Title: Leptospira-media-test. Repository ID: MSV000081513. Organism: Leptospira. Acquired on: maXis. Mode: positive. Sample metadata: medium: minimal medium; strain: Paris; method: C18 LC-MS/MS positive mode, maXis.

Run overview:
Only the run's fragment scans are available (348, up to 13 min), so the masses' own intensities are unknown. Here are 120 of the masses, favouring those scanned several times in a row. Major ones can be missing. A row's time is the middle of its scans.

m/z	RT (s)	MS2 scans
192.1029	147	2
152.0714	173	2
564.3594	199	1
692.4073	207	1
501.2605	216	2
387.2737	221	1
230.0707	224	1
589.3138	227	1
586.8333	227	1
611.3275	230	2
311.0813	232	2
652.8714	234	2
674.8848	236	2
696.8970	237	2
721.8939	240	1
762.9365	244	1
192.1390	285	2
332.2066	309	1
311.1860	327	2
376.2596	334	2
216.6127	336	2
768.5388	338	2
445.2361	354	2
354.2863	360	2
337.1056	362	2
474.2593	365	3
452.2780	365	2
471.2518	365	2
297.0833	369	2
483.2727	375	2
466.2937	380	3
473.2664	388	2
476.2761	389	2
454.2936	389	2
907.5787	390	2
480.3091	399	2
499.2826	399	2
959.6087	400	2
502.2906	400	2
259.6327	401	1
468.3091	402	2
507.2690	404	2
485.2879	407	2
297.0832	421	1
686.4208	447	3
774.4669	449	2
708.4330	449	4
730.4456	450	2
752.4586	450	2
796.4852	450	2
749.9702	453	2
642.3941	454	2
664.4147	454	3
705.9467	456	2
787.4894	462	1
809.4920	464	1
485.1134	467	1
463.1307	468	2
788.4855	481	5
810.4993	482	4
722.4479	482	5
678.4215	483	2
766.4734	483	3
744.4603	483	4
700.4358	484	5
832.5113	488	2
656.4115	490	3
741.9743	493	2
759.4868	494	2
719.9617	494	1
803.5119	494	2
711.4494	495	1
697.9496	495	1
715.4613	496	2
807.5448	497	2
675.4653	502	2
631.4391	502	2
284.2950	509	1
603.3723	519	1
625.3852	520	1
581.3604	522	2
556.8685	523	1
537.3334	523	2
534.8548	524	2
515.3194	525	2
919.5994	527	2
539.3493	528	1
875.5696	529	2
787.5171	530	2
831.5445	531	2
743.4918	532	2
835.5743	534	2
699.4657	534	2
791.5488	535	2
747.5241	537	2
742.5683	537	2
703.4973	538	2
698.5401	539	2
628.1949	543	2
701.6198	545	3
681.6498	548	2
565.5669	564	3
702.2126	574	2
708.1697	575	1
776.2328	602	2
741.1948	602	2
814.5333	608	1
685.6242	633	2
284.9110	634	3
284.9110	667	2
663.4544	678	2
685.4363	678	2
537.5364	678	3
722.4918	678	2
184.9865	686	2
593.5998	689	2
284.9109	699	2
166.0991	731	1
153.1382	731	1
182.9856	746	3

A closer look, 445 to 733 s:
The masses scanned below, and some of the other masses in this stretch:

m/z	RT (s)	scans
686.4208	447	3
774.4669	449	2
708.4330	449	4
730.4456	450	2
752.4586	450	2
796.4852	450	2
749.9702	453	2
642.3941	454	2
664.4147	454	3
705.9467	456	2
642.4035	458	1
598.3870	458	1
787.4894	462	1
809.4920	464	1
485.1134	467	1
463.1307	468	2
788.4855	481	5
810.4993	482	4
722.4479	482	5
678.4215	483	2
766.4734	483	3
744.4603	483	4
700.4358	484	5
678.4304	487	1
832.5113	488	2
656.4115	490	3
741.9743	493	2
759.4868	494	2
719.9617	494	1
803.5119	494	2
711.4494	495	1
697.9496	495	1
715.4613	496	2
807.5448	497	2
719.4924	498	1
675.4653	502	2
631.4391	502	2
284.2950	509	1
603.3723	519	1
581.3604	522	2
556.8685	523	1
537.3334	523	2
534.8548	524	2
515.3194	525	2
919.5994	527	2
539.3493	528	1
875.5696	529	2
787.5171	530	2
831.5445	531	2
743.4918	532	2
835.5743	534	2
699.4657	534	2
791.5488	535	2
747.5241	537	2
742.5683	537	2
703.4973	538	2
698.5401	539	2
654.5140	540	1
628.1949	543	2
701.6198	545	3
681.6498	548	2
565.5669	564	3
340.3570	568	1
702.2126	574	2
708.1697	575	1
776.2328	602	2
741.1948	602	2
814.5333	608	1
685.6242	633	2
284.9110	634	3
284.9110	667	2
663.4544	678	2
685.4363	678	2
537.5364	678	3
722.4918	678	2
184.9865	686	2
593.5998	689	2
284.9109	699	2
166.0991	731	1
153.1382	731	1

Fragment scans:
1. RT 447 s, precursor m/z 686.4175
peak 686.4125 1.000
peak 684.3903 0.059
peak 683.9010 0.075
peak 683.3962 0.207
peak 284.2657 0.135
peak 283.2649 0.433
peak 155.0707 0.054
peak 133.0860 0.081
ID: Low-mass fragments fit 155.0707 C8H11O3+, 133.0860 C6H13O3+. No formula scored well. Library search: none.

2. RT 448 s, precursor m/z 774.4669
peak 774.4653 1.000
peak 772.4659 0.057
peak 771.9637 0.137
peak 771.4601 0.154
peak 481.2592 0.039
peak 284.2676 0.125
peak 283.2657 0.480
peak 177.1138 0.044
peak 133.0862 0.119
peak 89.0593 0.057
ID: Low-mass fragments fit 133.0862 C6H13O3+, 89.0593 C4H9O2+. No formula scored well. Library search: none.

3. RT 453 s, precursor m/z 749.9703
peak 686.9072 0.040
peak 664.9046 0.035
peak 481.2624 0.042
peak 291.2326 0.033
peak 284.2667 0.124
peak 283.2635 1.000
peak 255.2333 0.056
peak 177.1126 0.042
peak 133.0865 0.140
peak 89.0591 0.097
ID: Low-mass fragments fit 133.0865 C6H13O3+, 89.0591 C4H9O2+. No formula scored well. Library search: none.

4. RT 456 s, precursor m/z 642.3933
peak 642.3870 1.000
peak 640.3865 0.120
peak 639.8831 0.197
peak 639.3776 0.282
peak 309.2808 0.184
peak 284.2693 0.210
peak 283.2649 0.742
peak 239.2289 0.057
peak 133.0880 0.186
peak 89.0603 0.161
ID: Low-mass fragments fit 89.0603 C4H9O2+. No formula scored well. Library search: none.

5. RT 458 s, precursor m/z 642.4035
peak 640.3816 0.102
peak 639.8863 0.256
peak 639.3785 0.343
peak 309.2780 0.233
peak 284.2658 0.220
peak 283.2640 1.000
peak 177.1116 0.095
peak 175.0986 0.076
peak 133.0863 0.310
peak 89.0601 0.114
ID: Low-mass fragments fit 133.0863 C6H13O3+, 89.0601 C4H9O2+. No formula scored well. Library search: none.

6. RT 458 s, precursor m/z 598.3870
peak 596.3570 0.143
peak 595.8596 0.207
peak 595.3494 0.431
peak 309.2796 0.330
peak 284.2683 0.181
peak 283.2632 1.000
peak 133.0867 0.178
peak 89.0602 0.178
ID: Low-mass fragments fit 133.0867 C6H13O3+, 89.0602 C4H9O2+. No formula scored well. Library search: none.

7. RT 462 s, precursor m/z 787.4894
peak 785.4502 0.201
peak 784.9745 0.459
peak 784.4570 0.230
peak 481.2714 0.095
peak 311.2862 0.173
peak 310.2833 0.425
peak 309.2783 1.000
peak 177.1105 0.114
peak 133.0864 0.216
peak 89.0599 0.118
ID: Low-mass fragments fit 133.0864 C6H13O3+, 89.0599 C4H9O2+. No formula scored well. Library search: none.

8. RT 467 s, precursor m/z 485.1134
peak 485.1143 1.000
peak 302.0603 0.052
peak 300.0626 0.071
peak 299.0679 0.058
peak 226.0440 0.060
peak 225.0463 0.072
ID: The ion is C23H21F3N2NaO3S+. Another ion of the same compound would help confirm this.

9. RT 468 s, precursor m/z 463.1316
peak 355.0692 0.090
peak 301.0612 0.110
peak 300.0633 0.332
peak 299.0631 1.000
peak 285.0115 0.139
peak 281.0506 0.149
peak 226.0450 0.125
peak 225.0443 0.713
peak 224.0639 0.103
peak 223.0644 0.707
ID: No formula scored well. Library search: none.

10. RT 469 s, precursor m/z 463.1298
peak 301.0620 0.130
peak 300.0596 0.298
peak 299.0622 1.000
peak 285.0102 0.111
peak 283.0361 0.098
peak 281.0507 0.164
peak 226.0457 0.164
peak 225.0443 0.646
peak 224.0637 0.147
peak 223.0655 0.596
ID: No formula scored well. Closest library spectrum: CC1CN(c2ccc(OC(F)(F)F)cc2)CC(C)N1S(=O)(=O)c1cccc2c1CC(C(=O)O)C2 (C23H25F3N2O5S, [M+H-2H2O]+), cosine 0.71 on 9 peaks; too weak to name it.

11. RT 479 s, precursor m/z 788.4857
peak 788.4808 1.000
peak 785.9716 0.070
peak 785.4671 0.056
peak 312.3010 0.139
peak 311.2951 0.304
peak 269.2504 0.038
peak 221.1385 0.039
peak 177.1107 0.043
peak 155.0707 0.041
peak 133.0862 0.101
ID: Low-mass fragments fit 155.0707 C8H11O3+, 133.0862 C6H13O3+. No formula scored well. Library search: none.

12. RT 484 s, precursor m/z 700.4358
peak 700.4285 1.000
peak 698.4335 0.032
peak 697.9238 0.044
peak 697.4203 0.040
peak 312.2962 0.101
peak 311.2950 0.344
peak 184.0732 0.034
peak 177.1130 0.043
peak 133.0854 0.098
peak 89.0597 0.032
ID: Low-mass fragments fit 89.0597 C4H9O2+. No formula scored well. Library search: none.

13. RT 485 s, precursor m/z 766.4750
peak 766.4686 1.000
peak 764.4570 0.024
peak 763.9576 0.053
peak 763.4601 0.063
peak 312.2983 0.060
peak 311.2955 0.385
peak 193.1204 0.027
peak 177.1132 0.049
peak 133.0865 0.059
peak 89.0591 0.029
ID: Low-mass fragments fit 133.0865 C6H13O3+, 89.0591 C4H9O2+. No formula scored well. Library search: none.

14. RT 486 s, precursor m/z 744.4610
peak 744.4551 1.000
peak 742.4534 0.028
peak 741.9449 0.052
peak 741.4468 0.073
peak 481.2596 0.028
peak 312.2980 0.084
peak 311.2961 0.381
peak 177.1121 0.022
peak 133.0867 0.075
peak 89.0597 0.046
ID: Low-mass fragments fit 133.0867 C6H13O3+, 89.0597 C4H9O2+. No formula scored well. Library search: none.

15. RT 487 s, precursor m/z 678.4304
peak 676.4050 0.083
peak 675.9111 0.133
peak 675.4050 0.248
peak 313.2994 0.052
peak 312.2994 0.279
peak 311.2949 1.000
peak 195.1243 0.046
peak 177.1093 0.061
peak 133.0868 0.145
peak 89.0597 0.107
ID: Low-mass fragments fit 133.0868 C6H13O3+, 89.0597 C4H9O2+. No formula scored well. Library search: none.

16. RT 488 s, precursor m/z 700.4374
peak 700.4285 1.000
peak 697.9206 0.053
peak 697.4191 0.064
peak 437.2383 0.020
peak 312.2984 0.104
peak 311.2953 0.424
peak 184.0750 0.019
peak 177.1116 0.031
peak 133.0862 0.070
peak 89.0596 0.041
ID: Low-mass fragments fit 133.0862 C6H13O3+, 89.0596 C4H9O2+. No formula scored well. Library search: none.

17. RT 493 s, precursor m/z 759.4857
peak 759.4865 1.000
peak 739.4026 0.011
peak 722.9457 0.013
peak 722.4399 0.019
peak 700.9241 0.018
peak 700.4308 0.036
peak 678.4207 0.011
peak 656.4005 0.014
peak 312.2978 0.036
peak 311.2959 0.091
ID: No formula scored well. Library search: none.

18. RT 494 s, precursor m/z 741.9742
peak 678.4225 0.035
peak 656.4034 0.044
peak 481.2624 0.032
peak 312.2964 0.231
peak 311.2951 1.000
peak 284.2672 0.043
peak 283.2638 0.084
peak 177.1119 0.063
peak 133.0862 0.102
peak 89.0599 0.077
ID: Low-mass fragments fit 133.0862 C6H13O3+, 89.0599 C4H9O2+. No formula scored well. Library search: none.

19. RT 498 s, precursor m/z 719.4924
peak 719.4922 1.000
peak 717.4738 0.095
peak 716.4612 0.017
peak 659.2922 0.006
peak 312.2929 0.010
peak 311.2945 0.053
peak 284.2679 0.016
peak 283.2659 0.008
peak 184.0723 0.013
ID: The ion is C36H72NaO12+. Another ion of the same compound would help confirm this.

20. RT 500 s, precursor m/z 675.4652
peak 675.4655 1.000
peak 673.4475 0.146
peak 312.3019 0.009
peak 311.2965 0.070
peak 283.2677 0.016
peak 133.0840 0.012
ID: The ion is C34H68NaO11+. Another ion of the same compound would help confirm this.

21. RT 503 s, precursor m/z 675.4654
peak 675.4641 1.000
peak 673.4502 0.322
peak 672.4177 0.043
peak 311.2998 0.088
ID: The ion is C34H68NaO11+. Another ion of the same compound would help confirm this.

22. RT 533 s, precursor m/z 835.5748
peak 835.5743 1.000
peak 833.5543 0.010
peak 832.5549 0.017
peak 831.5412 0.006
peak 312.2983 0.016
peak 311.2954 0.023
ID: [M+Na]+ of C42H84O14; a weak lead is CCCCCCCCCCCCCCCCCC(=O)OCCOCCOCCOCCOCCOCCOCCOCCOCCOCCOCCOCCO or something close to it.

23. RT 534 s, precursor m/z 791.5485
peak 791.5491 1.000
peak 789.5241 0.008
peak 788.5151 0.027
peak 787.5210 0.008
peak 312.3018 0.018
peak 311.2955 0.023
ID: The ion is C40H80NaO13+. Another ion of the same compound would help confirm this.

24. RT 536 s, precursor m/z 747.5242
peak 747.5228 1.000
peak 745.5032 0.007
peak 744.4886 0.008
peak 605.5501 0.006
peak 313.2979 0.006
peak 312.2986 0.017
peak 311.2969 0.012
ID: Tentative composition C38H76NaO12+.

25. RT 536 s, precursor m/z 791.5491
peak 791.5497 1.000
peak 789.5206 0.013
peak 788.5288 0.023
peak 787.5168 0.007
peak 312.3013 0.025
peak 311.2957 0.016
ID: The ion is C40H80NaO13+. Another ion of the same compound would help confirm this.

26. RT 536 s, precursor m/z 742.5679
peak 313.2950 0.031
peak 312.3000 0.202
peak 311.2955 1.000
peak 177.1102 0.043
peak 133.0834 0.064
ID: Tentative composition C38H80NO12+. Another ion of the same compound would help confirm this.
Peak formulas, by exact mass: 311.2955 C20H39O2+

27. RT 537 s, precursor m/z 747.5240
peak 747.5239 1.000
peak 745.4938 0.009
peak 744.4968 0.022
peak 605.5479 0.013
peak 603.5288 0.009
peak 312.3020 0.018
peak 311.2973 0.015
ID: Tentative composition C38H76NaO12+. This scan alone may not settle the call.

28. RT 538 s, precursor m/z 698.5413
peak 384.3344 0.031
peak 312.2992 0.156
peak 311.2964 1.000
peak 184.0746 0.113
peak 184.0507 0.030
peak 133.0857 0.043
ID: Tentative composition C36H76NO11+. This scan alone may not settle the call.

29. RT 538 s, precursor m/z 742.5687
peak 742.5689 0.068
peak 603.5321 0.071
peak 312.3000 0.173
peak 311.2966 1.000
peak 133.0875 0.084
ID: Tentative composition C38H80NO12+. Another ion of the same compound would help confirm this.

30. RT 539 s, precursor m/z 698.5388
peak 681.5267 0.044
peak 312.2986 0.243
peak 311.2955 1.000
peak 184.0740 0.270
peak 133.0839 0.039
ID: Likely CCCCCCCCCCCCCCCCCC(=O)OCCOCCOCCOCCOCCOCCOCCOCCOCCO or a close isomer (C36H72O11, [M+NH4]+). Likely class: Fatty Acyls.
Peak formulas, by exact mass: 311.2955 C20H39O2+

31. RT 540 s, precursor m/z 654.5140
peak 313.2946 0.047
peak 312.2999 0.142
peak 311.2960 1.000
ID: C34H72NO10+; most likely C34H68O10 as [M+NH4]+. No structure assigned.
Peak formulas, by exact mass: 311.2960 C20H39O2+
Ranked candidates for C34H68O10 [M+NH4]+: CCCCCCCCCCCCCCCCCC(=O)OCCOCCOCCOCCOCCOCCOCCOCCO: 0.40 | not listed: 0.60

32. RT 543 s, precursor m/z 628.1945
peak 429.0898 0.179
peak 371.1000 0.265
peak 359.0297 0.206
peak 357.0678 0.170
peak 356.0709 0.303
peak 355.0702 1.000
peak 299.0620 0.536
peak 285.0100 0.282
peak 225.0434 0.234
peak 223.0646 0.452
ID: Likely siloxane background ion.

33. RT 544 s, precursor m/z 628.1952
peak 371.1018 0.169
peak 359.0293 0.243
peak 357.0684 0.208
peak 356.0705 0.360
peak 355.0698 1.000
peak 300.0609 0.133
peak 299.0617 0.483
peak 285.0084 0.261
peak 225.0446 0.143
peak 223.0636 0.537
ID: Likely siloxane background ion.

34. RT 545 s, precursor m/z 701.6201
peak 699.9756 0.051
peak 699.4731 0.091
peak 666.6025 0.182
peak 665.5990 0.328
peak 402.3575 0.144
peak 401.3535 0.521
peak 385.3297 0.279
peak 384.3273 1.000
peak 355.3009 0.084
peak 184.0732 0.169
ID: Tentative composition C44H81N2O4+. Likely class: Fatty Acyls.
Peak formulas, by exact mass: 355.3009 C25H39O+ | 384.3273 C26H42NO+ | 401.3535 C26H45N2O+ | 665.5990 C44H77N2O2+ (2 H2O lost) | 666.6025 C44H78N2O2+•
Ranked candidates for C44H80N2O4 [M+H]+: CCCCCCC(O)CCCCCCCCCCC(=O)NCc1cccc(CNC(=O)CCCCCCCCCCC(O)CCCCCC)c1: 0.28 | CCCCCCC(O)CCCCCCCCCCC(=O)NCc1ccc(CNC(=O)CCCCCCCCCCC(O)CCCCCC)cc1: 0.17 | CCCCCCCC(O)CCCCCCCCCC(=O)NCc1cccc(CNC(=O)CCCCCCCCCC(O)CCCCCCC)c1: 0.03 | not listed: 0.52

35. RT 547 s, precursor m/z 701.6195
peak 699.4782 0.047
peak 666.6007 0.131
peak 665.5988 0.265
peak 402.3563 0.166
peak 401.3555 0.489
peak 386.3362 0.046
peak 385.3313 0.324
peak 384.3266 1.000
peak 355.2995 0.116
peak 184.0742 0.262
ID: Tentative composition C44H81N2O4+. Likely class: Fatty Acyls.
Peak formulas, by exact mass: 355.2995 C25H39O+ | 384.3266 C26H42NO+ | 665.5988 C44H77N2O2+ (2 H2O lost)
Ranked candidates for C44H80N2O4 [M+H]+: CCCCCCC(O)CCCCCCCCCCC(=O)NCc1cccc(CNC(=O)CCCCCCCCCCC(O)CCCCCC)c1: 0.28 | CCCCCCC(O)CCCCCCCCCCC(=O)NCc1ccc(CNC(=O)CCCCCCCCCCC(O)CCCCCC)cc1: 0.17 | CCCCCCCC(O)CCCCCCCCCC(=O)NCc1cccc(CNC(=O)CCCCCCCCCC(O)CCCCCCC)c1: 0.03 | not listed: 0.52

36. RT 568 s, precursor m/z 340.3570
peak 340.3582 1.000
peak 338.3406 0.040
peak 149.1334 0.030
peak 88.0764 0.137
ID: The ion is C22H46NO+.
Peak formulas, by exact mass: 88.0764 C4H10NO+ | 149.1334 C11H17+ | 340.3582 precursor
Ranked candidates for C22H45NO [M+H]+: Docosanamide, CCCCCCCCCCCCCCCCCCCCCC(N)=O: 0.11 | 4-octadecylmorpholine, CCCCCCCCCCCCCCCCCCN1CCOCC1: 0.05 | not listed: 0.84

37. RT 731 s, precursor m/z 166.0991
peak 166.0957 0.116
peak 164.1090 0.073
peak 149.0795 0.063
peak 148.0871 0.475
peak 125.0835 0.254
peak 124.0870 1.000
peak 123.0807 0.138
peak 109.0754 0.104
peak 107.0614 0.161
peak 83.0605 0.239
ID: C8H12N3O+; most likely C8H11N3O as [M+H]+. No structure assigned.
Peak formulas, by exact mass: 83.0605 C4H7N2+ (C4H5NO lost) | 109.0754 C6H9N2+ (C2H3NO lost) | 124.0870 C6H10N3+ (C2H2O lost) | 148.0871 C8H10N3+ (H2O lost) | 166.0957 precursor

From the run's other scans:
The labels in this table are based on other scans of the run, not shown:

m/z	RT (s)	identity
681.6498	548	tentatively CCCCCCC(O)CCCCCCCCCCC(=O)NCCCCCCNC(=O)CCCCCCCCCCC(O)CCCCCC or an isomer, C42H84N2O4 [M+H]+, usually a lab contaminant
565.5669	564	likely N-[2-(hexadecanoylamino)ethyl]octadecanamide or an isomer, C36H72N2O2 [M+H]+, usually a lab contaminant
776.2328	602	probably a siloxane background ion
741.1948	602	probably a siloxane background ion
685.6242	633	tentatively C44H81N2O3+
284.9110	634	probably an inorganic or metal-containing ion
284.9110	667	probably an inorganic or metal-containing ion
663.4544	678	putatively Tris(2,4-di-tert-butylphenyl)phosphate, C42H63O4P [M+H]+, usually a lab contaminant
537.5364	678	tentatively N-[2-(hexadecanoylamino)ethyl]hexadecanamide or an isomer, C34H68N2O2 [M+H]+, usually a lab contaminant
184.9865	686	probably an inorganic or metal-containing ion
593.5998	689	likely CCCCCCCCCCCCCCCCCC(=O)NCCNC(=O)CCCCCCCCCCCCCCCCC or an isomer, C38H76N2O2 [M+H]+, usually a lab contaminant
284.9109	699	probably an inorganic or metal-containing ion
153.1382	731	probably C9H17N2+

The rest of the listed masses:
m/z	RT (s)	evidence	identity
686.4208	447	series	probably a PEG-type polymer or detergent, in a series 44.026 Da apart in neutral mass
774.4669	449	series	probably a PEG-type polymer or detergent, in a series 44.026 Da apart in neutral mass
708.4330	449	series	probably a PEG-type polymer or detergent, in a series 44.026 Da apart in neutral mass
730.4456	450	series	probably a PEG-type polymer or detergent, in a series 44.026 Da apart in neutral mass
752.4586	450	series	probably a PEG-type polymer or detergent, in a series 44.026 Da apart in neutral mass
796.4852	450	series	probably a PEG-type polymer or detergent, in a series 44.026 Da apart in neutral mass
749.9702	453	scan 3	no label
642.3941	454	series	probably a PEG-type polymer or detergent, in a series 44.026 Da apart in neutral mass
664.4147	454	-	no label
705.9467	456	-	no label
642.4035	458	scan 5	no label
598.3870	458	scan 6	no label
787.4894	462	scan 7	no label
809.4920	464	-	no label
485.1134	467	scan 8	probably C23H21F3N2NaO3S+
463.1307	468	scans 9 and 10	no label
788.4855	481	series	probably a PEG-type polymer or detergent, in a series 44.026 Da apart in neutral mass
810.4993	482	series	probably a PEG-type polymer or detergent, in a series 44.026 Da apart in neutral mass
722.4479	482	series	probably a PEG-type polymer or detergent, in a series 44.026 Da apart in neutral mass
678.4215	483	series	probably a PEG-type polymer or detergent, in a series 44.026 Da apart in neutral mass
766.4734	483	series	probably a PEG-type polymer or detergent, in a series 44.026 Da apart in neutral mass
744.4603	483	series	probably a PEG-type polymer or detergent, in a series 44.026 Da apart in neutral mass
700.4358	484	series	probably a PEG-type polymer or detergent, in a series 44.026 Da apart in neutral mass
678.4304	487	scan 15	no label
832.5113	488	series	probably a PEG-type polymer or detergent, in a series 44.026 Da apart in neutral mass
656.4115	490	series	probably a PEG-type polymer or detergent, in a series 44.026 Da apart in neutral mass
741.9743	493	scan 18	no label
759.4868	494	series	probably a PEG-type polymer or detergent, in a series 44.026 Da apart in neutral mass
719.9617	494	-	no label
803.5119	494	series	probably a PEG-type polymer or detergent, in a series 44.026 Da apart in neutral mass
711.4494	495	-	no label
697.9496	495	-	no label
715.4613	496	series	probably a PEG-type polymer or detergent, in a series 44.026 Da apart in neutral mass
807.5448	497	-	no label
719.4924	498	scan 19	probably C36H72NaO12+
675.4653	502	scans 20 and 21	probably C34H68NaO11+
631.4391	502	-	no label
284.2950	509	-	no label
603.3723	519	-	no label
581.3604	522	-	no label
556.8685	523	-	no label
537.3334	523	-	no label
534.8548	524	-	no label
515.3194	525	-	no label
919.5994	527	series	probably a PEG-type polymer or detergent, in a series 44.026 Da apart in neutral mass
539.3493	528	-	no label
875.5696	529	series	probably a PEG-type polymer or detergent, in a series 44.026 Da apart in neutral mass
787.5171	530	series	probably a PEG-type polymer or detergent, in a series 44.026 Da apart in neutral mass
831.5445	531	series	probably a PEG-type polymer or detergent, in a series 44.026 Da apart in neutral mass
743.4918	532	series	probably a PEG-type polymer or detergent, in a series 44.026 Da apart in neutral mass
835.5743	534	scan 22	tentatively CCCCCCCCCCCCCCCCCC(=O)OCCOCCOCCOCCOCCOCCOCCOCCOCCOCCOCCOCCO or an isomer, C42H84O14 [M+Na]+, usually a lab contaminant
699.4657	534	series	probably a PEG-type polymer or detergent, in a series 44.026 Da apart in neutral mass
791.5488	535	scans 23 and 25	probably C40H80NaO13+
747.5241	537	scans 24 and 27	tentatively C38H76NaO12+
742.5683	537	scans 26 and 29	tentatively C38H80NO12+
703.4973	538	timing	probably [M+Na]+ of the molecule that gives 698.5401 (C36H72O11), usually a lab contaminant
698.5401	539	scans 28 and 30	likely CCCCCCCCCCCCCCCCCC(=O)OCCOCCOCCOCCOCCOCCOCCOCCOCCO or an isomer, C36H72O11 [M+NH4]+, usually a lab contaminant
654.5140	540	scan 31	probably C34H68O10 [M+NH4]+
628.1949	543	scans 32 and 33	probably a siloxane background ion
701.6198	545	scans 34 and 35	tentatively C44H81N2O4+
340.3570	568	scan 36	C22H46NO+
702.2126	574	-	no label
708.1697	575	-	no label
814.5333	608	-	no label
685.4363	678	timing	probably [M+Na]+ of the molecule that gives 663.4544 (putatively Tris(2,4-di-tert-butylphenyl)phosphate), usually a lab contaminant
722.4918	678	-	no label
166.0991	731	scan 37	probably C8H11N3O [M+H]+

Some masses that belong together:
- At 539 s, 2 masses probably come from one molecule, likely CCCCCCCCCCCCCCCCCC(=O)OCCOCCOCCOCCOCCOCCOCCOCCOCCO or an isomer (C36H72O11), usually a lab contaminant: 698.5401 [M+NH4]+ and 703.4973 [M+Na]+.
- At 678 s, 2 masses probably come from one molecule, putatively Tris(2,4-di-tert-butylphenyl)phosphate (C42H63O4P), usually a lab contaminant: 663.4544 [M+H]+ and 685.4363 [M+Na]+.